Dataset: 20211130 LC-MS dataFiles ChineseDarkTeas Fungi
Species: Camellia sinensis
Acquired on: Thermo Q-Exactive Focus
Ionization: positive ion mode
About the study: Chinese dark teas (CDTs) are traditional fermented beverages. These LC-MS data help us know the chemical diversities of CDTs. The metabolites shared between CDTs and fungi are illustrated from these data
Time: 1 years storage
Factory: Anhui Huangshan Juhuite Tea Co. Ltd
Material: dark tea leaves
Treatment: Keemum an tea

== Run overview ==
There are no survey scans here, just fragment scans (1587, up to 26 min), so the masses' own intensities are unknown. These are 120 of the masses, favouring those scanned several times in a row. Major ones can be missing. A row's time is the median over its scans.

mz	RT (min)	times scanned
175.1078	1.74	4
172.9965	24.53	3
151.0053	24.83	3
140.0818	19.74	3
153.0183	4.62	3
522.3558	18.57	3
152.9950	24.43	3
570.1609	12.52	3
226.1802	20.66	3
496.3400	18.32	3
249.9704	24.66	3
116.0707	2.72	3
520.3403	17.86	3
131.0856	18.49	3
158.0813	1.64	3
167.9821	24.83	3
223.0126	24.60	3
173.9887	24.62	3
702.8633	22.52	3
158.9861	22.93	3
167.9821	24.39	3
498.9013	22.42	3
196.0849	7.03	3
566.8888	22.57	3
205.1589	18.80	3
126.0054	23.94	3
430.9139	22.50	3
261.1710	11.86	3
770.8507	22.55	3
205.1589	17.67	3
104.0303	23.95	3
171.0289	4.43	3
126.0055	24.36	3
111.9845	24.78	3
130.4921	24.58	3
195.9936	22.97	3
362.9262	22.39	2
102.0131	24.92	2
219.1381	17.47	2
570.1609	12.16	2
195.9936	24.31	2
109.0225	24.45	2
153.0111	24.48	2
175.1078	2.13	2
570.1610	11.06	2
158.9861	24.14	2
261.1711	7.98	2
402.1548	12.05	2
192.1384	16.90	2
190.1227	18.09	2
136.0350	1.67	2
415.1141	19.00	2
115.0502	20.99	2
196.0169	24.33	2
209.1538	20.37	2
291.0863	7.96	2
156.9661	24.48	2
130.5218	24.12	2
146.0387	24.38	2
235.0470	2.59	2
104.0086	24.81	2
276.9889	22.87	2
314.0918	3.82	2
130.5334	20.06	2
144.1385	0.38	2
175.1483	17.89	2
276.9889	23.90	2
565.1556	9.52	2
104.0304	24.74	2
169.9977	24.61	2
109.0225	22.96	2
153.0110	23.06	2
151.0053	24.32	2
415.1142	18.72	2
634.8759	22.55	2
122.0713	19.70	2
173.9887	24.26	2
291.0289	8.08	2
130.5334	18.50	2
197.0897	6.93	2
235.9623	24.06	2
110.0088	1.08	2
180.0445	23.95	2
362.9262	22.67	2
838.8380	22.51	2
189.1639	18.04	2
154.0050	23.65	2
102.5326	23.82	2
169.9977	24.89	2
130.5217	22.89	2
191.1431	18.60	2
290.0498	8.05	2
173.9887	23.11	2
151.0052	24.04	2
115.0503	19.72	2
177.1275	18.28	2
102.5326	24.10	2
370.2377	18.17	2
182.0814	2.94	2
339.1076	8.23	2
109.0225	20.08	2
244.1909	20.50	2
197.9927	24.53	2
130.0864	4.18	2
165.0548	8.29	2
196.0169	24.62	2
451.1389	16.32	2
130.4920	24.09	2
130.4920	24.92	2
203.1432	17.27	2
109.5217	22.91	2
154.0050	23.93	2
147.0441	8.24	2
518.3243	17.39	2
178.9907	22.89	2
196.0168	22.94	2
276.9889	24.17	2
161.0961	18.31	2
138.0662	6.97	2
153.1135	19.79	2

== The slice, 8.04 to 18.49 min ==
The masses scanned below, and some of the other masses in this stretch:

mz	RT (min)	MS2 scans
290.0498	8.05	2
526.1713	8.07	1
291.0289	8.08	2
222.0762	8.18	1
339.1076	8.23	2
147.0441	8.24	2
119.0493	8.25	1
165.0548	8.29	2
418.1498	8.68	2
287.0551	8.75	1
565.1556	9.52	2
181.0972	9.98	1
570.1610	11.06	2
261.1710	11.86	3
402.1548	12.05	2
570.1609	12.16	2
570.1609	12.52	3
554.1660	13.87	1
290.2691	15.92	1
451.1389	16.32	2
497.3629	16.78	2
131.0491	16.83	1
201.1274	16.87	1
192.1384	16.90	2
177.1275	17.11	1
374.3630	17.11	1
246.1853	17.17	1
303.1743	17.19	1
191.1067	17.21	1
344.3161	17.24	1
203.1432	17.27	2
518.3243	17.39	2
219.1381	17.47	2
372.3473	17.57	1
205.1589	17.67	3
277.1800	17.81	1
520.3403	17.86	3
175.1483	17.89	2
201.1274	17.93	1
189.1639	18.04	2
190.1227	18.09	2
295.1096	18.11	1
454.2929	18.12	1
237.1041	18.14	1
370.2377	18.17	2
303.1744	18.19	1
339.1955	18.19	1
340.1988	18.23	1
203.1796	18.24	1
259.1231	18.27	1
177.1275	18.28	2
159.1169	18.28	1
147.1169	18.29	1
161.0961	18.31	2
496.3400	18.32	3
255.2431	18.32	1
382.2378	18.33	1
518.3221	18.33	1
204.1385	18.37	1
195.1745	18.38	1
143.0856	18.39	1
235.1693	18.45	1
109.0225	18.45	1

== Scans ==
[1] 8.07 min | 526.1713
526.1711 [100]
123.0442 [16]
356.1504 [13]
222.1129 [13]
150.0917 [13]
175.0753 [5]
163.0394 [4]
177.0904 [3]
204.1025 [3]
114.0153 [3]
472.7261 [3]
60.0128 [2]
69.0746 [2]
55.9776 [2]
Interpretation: Small ions: 150.0917 C9H12NO+, 123.0442 C7H7O2+. Formula: undetermined. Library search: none.

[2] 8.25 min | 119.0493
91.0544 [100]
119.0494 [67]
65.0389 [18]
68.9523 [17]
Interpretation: Ion formula C8H7O+; adduct and structure open. Confidence 0.99.
Peak formulas, by exact mass:
m/z 119.0494 C8H7O+ precursor
m/z 91.0544 C7H7+ loss of CO
m/z 65.0389 C5H5+ loss of C3H2O

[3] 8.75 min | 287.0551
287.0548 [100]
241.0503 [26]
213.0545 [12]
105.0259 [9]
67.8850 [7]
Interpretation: Ion formula C15H11O6+; adduct and structure open. Confidence 0.99.
Peak formulas, by exact mass:
m/z 287.0548 C15H11O6+ precursor
m/z 241.0503 C14H9O4+ loss of CH2O2
m/z 213.0545 C13H9O3+ loss of C2H2O3

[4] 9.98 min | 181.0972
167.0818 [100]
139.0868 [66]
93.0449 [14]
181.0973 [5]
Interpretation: Ion formula C9H13N2O2+; adduct and structure open. Confidence 1.00.
Peak formulas, by exact mass:
m/z 181.0973 C9H13N2O2+ precursor
m/z 167.0818 C8H11N2O2+ loss of CH2
m/z 139.0868 C7H11N2O+ loss of C2H2O
m/z 93.0449 C5H5N2+ loss of C4H8O2

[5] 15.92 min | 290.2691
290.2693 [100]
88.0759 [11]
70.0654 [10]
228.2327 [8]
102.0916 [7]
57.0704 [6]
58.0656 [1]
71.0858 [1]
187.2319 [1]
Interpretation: Ion formula C16H36NO3+; adduct and structure open. Confidence 1.00. Class: Organonitrogen compounds.
Peak formulas, by exact mass:
m/z 290.2693 C16H36NO3+ precursor
m/z 228.2327 C14H30NO+ loss of C2H6O2
m/z 102.0916 C5H12NO+ loss of C11H24O2
m/z 88.0759 C4H10NO+
m/z 71.0858 C5H11+
m/z 70.0654 C4H8N+
m/z 58.0656 C3H8N+
m/z 57.0704 C4H9+

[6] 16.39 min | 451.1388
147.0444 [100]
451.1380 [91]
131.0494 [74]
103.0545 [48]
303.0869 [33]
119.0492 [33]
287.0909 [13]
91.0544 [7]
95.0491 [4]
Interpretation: Likely formula C25H22O8 ([M+H]+, ion C25H23O8+). Confidence 0.73.
Peak formulas, by exact mass:
m/z 451.1380 C25H23O8+ precursor
m/z 303.0869 C16H15O6+ loss of C9H8O2
m/z 287.0909 C16H15O5+ loss of C9H8O3
m/z 147.0444 C9H7O2+
m/z 131.0494 C9H7O+
m/z 119.0492 C8H7O+
m/z 103.0545 C8H7+
m/z 95.0491 C6H7O+
m/z 91.0544 C7H7+

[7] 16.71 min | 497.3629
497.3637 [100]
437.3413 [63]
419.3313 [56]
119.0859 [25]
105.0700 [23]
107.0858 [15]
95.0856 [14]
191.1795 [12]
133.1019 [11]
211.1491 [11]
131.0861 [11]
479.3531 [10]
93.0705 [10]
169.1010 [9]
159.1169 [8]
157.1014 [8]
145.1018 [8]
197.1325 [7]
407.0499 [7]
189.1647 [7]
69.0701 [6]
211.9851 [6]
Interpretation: Ion formula C32H49O4+; adduct and structure open. Confidence 1.00.
Peak formulas, by exact mass:
m/z 497.3637 C32H49O4+ precursor
m/z 479.3531 C32H47O3+ loss of H2O
m/z 437.3413 C30H45O2+ loss of C2H4O2
m/z 419.3313 C30H43O+ loss of C2H6O3
m/z 211.1491 C16H19+
m/z 197.1325 C15H17+
m/z 191.1795 C14H23+
m/z 189.1647 C14H21+
m/z 169.1010 C13H13+
m/z 159.1169 C12H15+
m/z 157.1014 C12H13+
m/z 145.1018 C11H13+
m/z 133.1019 C10H13+
m/z 131.0861 C10H11+
m/z 119.0859 C9H11+
m/z 107.0858 C8H11+
m/z 105.0700 C8H9+
m/z 95.0856 C7H11+
m/z 93.0705 C7H9+
m/z 69.0701 C5H9+

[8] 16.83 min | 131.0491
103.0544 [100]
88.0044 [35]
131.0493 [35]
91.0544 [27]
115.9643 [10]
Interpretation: Ion formula C9H7O+; adduct and structure open. Confidence 1.00.
Peak formulas, by exact mass:
m/z 131.0493 C9H7O+ precursor
m/z 103.0544 C8H7+ loss of CO
Structure candidates for C9H8O2 [M+H-H2O]+, most likely first:
Cinnamic acid, O=C(O)C=Cc1ccccc1, p=22%
none of these, p=78%

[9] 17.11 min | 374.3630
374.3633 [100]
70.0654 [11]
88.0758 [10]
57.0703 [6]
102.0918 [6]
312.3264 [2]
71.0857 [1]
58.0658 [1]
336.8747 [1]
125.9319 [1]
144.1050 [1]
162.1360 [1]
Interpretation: Ion formula probably C22H48NO3+. Confidence 0.58.
Peak formulas, by exact mass:
m/z 374.3633 C22H48NO3+ precursor
m/z 312.3264 C20H42NO+ loss of C2H6O2
m/z 102.0918 C5H12NO+
m/z 88.0758 C4H10NO+
m/z 71.0857 C5H11+
m/z 70.0654 C4H8N+
m/z 58.0658 C3H8N+
m/z 57.0703 C4H9+

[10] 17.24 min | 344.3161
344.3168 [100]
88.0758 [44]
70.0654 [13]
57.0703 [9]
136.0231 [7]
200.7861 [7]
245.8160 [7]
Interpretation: Ion formula C20H42NO3+; adduct and structure open. Confidence 0.99.
Peak formulas, by exact mass:
m/z 344.3168 C20H42NO3+ precursor
m/z 88.0758 C4H10NO+
m/z 70.0654 C4H8N+
m/z 57.0703 C4H9+
Structure candidates for C20H41NO3 [M+H]+, most likely first:
CCC1(C)CC(OCC(C)C)(OCC(C)C)C(C)C(C)(CC)N1O, p=11%
2-[hexadecyl(2-hydroxyethyl)amino]acetic acid, CCCCCCCCCCCCCCCCN(CCO)CC(=O)O, p=4%
N,N-bis(2-hydroxyethyl)hexadecanamide, CCCCCCCCCCCCCCCC(=O)N(CCO)CCO, p=4%
none of these, p=81%

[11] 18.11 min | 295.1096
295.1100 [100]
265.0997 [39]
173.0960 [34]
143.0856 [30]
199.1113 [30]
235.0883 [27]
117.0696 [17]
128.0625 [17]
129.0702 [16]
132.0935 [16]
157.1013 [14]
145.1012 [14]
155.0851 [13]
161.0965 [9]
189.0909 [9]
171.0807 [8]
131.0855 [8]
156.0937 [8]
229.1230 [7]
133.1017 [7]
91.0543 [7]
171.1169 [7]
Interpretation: Ion formula probably C16H20ClO3+. Confidence 0.71.
Peak formulas, by exact mass:
m/z 295.1100 C16H20ClO3+ precursor
m/z 265.0997 C15H18ClO2+ loss of CH2O
m/z 235.0883 C14H16ClO+ loss of C2H4O2
m/z 229.1230 C15H17O2+ loss of CH3ClO
m/z 199.1113 C14H15O+ loss of C2H5ClO2
m/z 189.0909 C12H13O2+ loss of C4H7ClO
m/z 173.0960 C12H13O+ loss of C4H7ClO2
m/z 171.1169 C13H15+ loss of C3H5ClO3
m/z 171.0807 C12H11O+ loss of C4H9ClO2
m/z 161.0965 C11H13O+ loss of C5H7ClO2
m/z 157.1013 C12H13+ loss of C4H7ClO3
m/z 156.0937 C12H12+•
m/z 155.0851 C12H11+ loss of C4H9ClO3
m/z 145.1012 C11H13+ loss of C5H7ClO3
m/z 143.0856 C11H11+ loss of C5H9ClO3
m/z 133.1017 C10H13+ loss of C6H7ClO3
m/z 132.0935 C10H12+•
m/z 131.0855 C10H11+ loss of C6H9ClO3
m/z 129.0702 C10H9+ loss of C6H11ClO3
m/z 128.0625 C10H8+•
m/z 117.0696 C9H9+ loss of C7H11ClO3
m/z 91.0543 C7H7+

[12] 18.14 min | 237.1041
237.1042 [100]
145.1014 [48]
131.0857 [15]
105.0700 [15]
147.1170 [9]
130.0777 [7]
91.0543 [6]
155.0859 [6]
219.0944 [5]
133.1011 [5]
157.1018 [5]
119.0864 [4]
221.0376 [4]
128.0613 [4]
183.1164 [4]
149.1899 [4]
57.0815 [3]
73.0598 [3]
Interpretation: Losses from the precursor: H2O to 219.0944. Candidate ion formulas, none certain: C14H18ClO+, score 0.64; C13H18O2P+, score 0.33. Assuming C14H18ClO+: fragments: 219.0944 C14H16Cl+, 183.1164 C14H15+, 157.1018 C12H13+, 155.0859 C12H11+, 147.1170 C11H15+, 145.1014 C11H13+, 133.1011 C10H13+, 131.0857 C10H11+, 119.0864 C9H11+, 105.0700 C8H9+, 91.0543 C7H7+. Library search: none.

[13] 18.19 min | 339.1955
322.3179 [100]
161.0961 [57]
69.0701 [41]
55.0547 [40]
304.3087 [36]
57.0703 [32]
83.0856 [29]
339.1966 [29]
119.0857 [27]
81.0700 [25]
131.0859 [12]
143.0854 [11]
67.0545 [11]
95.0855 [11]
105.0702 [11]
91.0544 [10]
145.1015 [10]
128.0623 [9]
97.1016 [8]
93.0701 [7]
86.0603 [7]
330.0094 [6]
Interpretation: Ion formula C22H27O3+; adduct and structure open. This ion alone may not settle the call. Confidence 0.91.
Peak formulas, by exact mass:
m/z 339.1966 C22H27O3+ precursor
m/z 161.0961 C11H13O+ loss of C11H14O2
m/z 145.1015 C11H13+ loss of C11H14O3
m/z 143.0854 C11H11+ loss of C11H16O3
m/z 131.0859 C10H11+
m/z 119.0857 C9H11+
m/z 105.0702 C8H9+
m/z 97.1016 C7H13+
m/z 95.0855 C7H11+
m/z 93.0701 C7H9+
m/z 91.0544 C7H7+
m/z 83.0856 C6H11+
m/z 81.0700 C6H9+
m/z 69.0701 C5H9+
m/z 67.0545 C5H7+
m/z 57.0703 C4H9+
m/z 55.0547 C4H7+

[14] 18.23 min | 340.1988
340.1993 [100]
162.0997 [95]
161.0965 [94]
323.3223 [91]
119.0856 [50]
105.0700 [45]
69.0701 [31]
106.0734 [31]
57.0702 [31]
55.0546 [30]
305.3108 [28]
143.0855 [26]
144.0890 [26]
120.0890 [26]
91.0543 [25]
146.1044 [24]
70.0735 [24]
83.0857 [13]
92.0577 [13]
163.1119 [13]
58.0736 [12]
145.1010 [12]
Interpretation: Small ions: 163.1119 C11H15O+, 145.1010 C11H13+, 143.0855 C11H11+, 119.0856 C9H11+, 105.0700 C8H9+, 91.0543 C7H7+, 83.0857 C6H11+, 69.0701 C5H9+, 57.0702 C4H9+, 55.0546 C4H7+. Often a marker: 91.0543 (benzyl or tropylium); isomers are possible. Formula: undetermined. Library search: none.

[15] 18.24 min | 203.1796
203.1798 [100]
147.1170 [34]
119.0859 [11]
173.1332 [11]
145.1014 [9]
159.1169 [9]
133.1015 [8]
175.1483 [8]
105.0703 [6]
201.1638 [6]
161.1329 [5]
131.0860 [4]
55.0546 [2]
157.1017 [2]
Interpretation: Tentatively 2,6-di-tert-butyl-4-methylphenol, Cc1cc(C(C)(C)C)c(O)c(C(C)(C)C)c1 (C15H24O, [M+H-H2O]+). Confidence 0.57.
Peak formulas, by exact mass:
m/z 203.1798 C15H23+ precursor
m/z 175.1483 C13H19+ loss of C2H4
m/z 173.1332 C13H17+ loss of C2H6
m/z 161.1329 C12H17+ loss of C3H6
m/z 159.1169 C12H15+ loss of C3H8
m/z 147.1170 C11H15+ loss of C4H8
m/z 145.1014 C11H13+ loss of C4H10
m/z 133.1015 C10H13+ loss of C5H10
m/z 131.0860 C10H11+ loss of C5H12
m/z 119.0859 C9H11+ loss of C6H12
m/z 105.0703 C8H9+ loss of C7H14
m/z 55.0546 C4H7+ loss of C11H16
Structure candidates for C15H24O [M+H-H2O]+, most likely first:
2,6-di-tert-butyl-4-methylphenol, Cc1cc(C(C)(C)C)c(O)c(C(C)(C)C)c1, p=57%
none of these, p=43%

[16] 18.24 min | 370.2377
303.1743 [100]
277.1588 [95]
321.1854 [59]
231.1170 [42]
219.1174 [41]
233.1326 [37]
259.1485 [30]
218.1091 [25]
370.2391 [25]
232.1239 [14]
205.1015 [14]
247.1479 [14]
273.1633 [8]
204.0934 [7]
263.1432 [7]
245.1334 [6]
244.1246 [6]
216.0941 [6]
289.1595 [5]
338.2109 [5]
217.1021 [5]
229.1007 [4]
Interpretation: Likely formula C23H28O3 ([M+NH4]+, ion C23H32NO3+). Confidence 0.84.
Peak formulas, by exact mass:
m/z 370.2391 C23H32NO3+ precursor
m/z 321.1854 C22H25O2+
m/z 303.1743 C22H23O+
m/z 289.1595 C21H21O+
m/z 277.1588 C20H21O+
m/z 273.1633 C21H21+
m/z 259.1485 C20H19+

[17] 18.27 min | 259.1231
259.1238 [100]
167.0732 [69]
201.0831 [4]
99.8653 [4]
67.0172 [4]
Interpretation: Likely formula C18H14N2 ([M+H]+, ion C18H15N2+). Confidence 0.78.
Peak formulas, by exact mass:
m/z 259.1238 C18H15N2+ precursor
m/z 167.0732 C12H9N+•
Structure candidates for C18H14N2 [M+H]+, most likely first:
4-carbazol-9-ylaniline, Nc1ccc(-n2c3ccccc3c3ccccc32)cc1, p=8%
2-(9H-carbazol-4-yl)aniline, Nc1ccccc1-c1cccc2[nH]c3ccccc3c12, p=4%
none of these, p=88%

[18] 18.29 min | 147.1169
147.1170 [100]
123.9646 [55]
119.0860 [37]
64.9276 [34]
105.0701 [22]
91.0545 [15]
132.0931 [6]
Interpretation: Ion formula C11H15+; adduct and structure open.

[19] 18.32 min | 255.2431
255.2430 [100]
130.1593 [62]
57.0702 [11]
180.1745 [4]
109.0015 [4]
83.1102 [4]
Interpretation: Likely formula C15H30N2O ([M+H]+, ion C15H31N2O+). Confidence 0.85.
Peak formulas, by exact mass:
m/z 255.2430 C15H31N2O+ precursor
m/z 180.1745 C12H22N+ loss of C3H9NO
m/z 130.1593 C8H20N+ loss of C7H11NO
m/z 57.0702 C4H9+ loss of C11H22N2O
Structure candidates for C15H30N2O [M+H]+, most likely first:
1-cyclohexyl-3-octylurea, CCCCCCCCNC(=O)NC1CCCCC1, p=22%
1,1-dibutyl-3-(cyclopentylmethyl)urea, CCCCN(CCCC)C(=O)NCC1CCCC1, p=6%
1-cyclohexyl-3-(2-ethylhexyl)urea, CCCCC(CC)CNC(=O)NC1CCCCC1, p=6%
3-cyclohexyl-1,1-bis(2-methylpropyl)urea, CC(C)CN(CC(C)C)C(=O)NC1CCCCC1, p=5%
none of these, p=61%

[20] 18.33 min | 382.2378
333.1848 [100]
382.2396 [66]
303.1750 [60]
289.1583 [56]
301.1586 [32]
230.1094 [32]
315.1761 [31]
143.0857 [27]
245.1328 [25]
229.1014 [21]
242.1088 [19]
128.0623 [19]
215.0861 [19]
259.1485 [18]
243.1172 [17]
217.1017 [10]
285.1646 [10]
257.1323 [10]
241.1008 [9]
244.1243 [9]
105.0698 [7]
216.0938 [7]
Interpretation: Ion formula probably C24H32NO3+. Confidence 0.65.
Peak formulas, by exact mass:
m/z 382.2396 C24H32NO3+ precursor
m/z 333.1848 C23H25O2+
m/z 303.1750 C22H23O+
m/z 301.1586 C22H21O+
m/z 289.1583 C21H21O+
m/z 285.1646 C22H21+
m/z 143.0857 C11H11+
m/z 128.0623 C10H8+•
m/z 105.0698 C8H9+

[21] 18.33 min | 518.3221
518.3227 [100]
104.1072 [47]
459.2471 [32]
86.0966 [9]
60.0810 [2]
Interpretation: Likely the lipid LPC 16:0 (C24H50NO7P, [M+Na]+). Confidence 0.72.
Peak formulas, by exact mass:
m/z 518.3227 C24H50NNaO7P+ precursor
m/z 104.1072 C5H14NO+
m/z 86.0966 C5H12N+
m/z 60.0810 C3H10N+

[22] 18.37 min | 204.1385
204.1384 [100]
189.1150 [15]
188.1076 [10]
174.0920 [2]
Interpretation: Likely formula C13H17NO ([M+H]+, ion C13H18NO+). Confidence 0.86.
Peak formulas, by exact mass:
m/z 204.1384 C13H18NO+ precursor
m/z 189.1150 C12H15NO+•
m/z 188.1076 C12H14NO+ loss of CH4
m/z 174.0920 C11H12NO+ loss of C2H6

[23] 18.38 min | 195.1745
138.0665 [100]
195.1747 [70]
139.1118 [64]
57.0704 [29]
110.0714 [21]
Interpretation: Likely formula C13H22O ([M+H]+, ion C13H23O+).

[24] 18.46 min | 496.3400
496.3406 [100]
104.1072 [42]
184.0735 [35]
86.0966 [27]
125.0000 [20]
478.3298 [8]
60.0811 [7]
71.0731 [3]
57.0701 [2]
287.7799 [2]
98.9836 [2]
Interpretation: Comes out with scan 21, and together they fit one molecule, C24H50NO7P, as [M+Na]+ there and [M+H]+ here. Level 3: LPC 16:0 | C24H50NO7P | [M+H]+.
Peak formulas, by exact mass:
m/z 496.3406 C24H51NO7P+ precursor
m/z 478.3298 C24H49NO6P+ loss of H2O
m/z 184.0735 C5H15NO4P+
m/z 125.0000 C2H6O4P+
m/z 104.1072 C5H14NO+
m/z 98.9836 H4O4P+
m/z 86.0966 C5H12N+
m/z 60.0811 C3H10N+
m/z 57.0701 C4H9+

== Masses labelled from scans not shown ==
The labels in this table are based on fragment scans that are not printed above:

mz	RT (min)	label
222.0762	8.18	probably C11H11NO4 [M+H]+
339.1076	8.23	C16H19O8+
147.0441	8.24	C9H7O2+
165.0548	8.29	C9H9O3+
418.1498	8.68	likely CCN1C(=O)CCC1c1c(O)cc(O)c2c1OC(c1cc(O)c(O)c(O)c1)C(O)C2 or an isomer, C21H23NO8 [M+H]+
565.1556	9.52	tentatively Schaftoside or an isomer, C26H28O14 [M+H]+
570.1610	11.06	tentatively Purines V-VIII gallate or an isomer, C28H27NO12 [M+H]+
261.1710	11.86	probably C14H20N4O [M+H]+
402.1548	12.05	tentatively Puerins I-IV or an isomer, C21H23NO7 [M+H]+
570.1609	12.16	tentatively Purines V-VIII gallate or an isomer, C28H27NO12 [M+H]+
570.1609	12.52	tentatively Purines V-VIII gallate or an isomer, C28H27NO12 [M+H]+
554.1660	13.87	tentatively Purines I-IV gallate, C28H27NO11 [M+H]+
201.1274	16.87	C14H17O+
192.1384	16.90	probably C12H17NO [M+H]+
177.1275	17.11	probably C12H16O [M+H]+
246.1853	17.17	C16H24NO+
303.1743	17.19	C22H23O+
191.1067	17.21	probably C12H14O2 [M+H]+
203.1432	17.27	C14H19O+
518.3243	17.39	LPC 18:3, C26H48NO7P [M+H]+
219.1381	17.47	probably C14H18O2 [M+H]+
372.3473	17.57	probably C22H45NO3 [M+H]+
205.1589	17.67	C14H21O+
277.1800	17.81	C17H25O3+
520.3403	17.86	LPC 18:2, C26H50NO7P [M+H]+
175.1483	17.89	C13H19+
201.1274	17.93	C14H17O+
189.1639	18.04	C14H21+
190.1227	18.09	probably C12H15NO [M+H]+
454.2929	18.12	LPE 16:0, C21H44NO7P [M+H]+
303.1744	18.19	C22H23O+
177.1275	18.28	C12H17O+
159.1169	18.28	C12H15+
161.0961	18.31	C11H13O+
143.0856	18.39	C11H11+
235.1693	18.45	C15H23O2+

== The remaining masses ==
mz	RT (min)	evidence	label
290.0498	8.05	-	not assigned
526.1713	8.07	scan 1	not assigned
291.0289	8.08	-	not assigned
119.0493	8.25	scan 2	C8H7O+
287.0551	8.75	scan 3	C15H11O6+
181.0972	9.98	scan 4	C9H13N2O2+
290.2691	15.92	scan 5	C16H36NO3+
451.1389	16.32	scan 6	probably C25H22O8 [M+H]+
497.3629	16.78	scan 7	C32H49O4+
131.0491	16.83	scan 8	C9H7O+
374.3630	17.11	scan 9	tentatively C22H48NO3+
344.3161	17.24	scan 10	C20H42NO3+
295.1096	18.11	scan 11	tentatively C16H20ClO3+
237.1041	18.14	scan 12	not assigned
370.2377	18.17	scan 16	probably C23H28O3 [M+NH4]+
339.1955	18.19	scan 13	probably C22H27O3+
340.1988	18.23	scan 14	not assigned
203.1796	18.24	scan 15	tentatively 2,6-di-tert-butyl-4-methylphenol, C15H24O [M+H-H2O]+, usually a lab contaminant
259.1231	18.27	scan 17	probably C18H14N2 [M+H]+
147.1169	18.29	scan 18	probably C11H15+
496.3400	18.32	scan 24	LPC 16:0, C24H50NO7P [M+H]+
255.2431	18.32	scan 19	probably C15H30N2O [M+H]+
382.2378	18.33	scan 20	tentatively C24H32NO3+
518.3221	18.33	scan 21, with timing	probably [M+Na]+ of the molecule that gives 496.3400 (LPC 16:0)
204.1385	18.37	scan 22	probably C13H17NO [M+H]+
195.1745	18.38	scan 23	probably C13H22O [M+H]+
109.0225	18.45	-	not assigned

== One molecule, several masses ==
- At 18.32 min, 2 masses probably come from one molecule, LPC 16:0 (C24H50NO7P): 496.3400 [M+H]+ and 518.3221 [M+Na]+.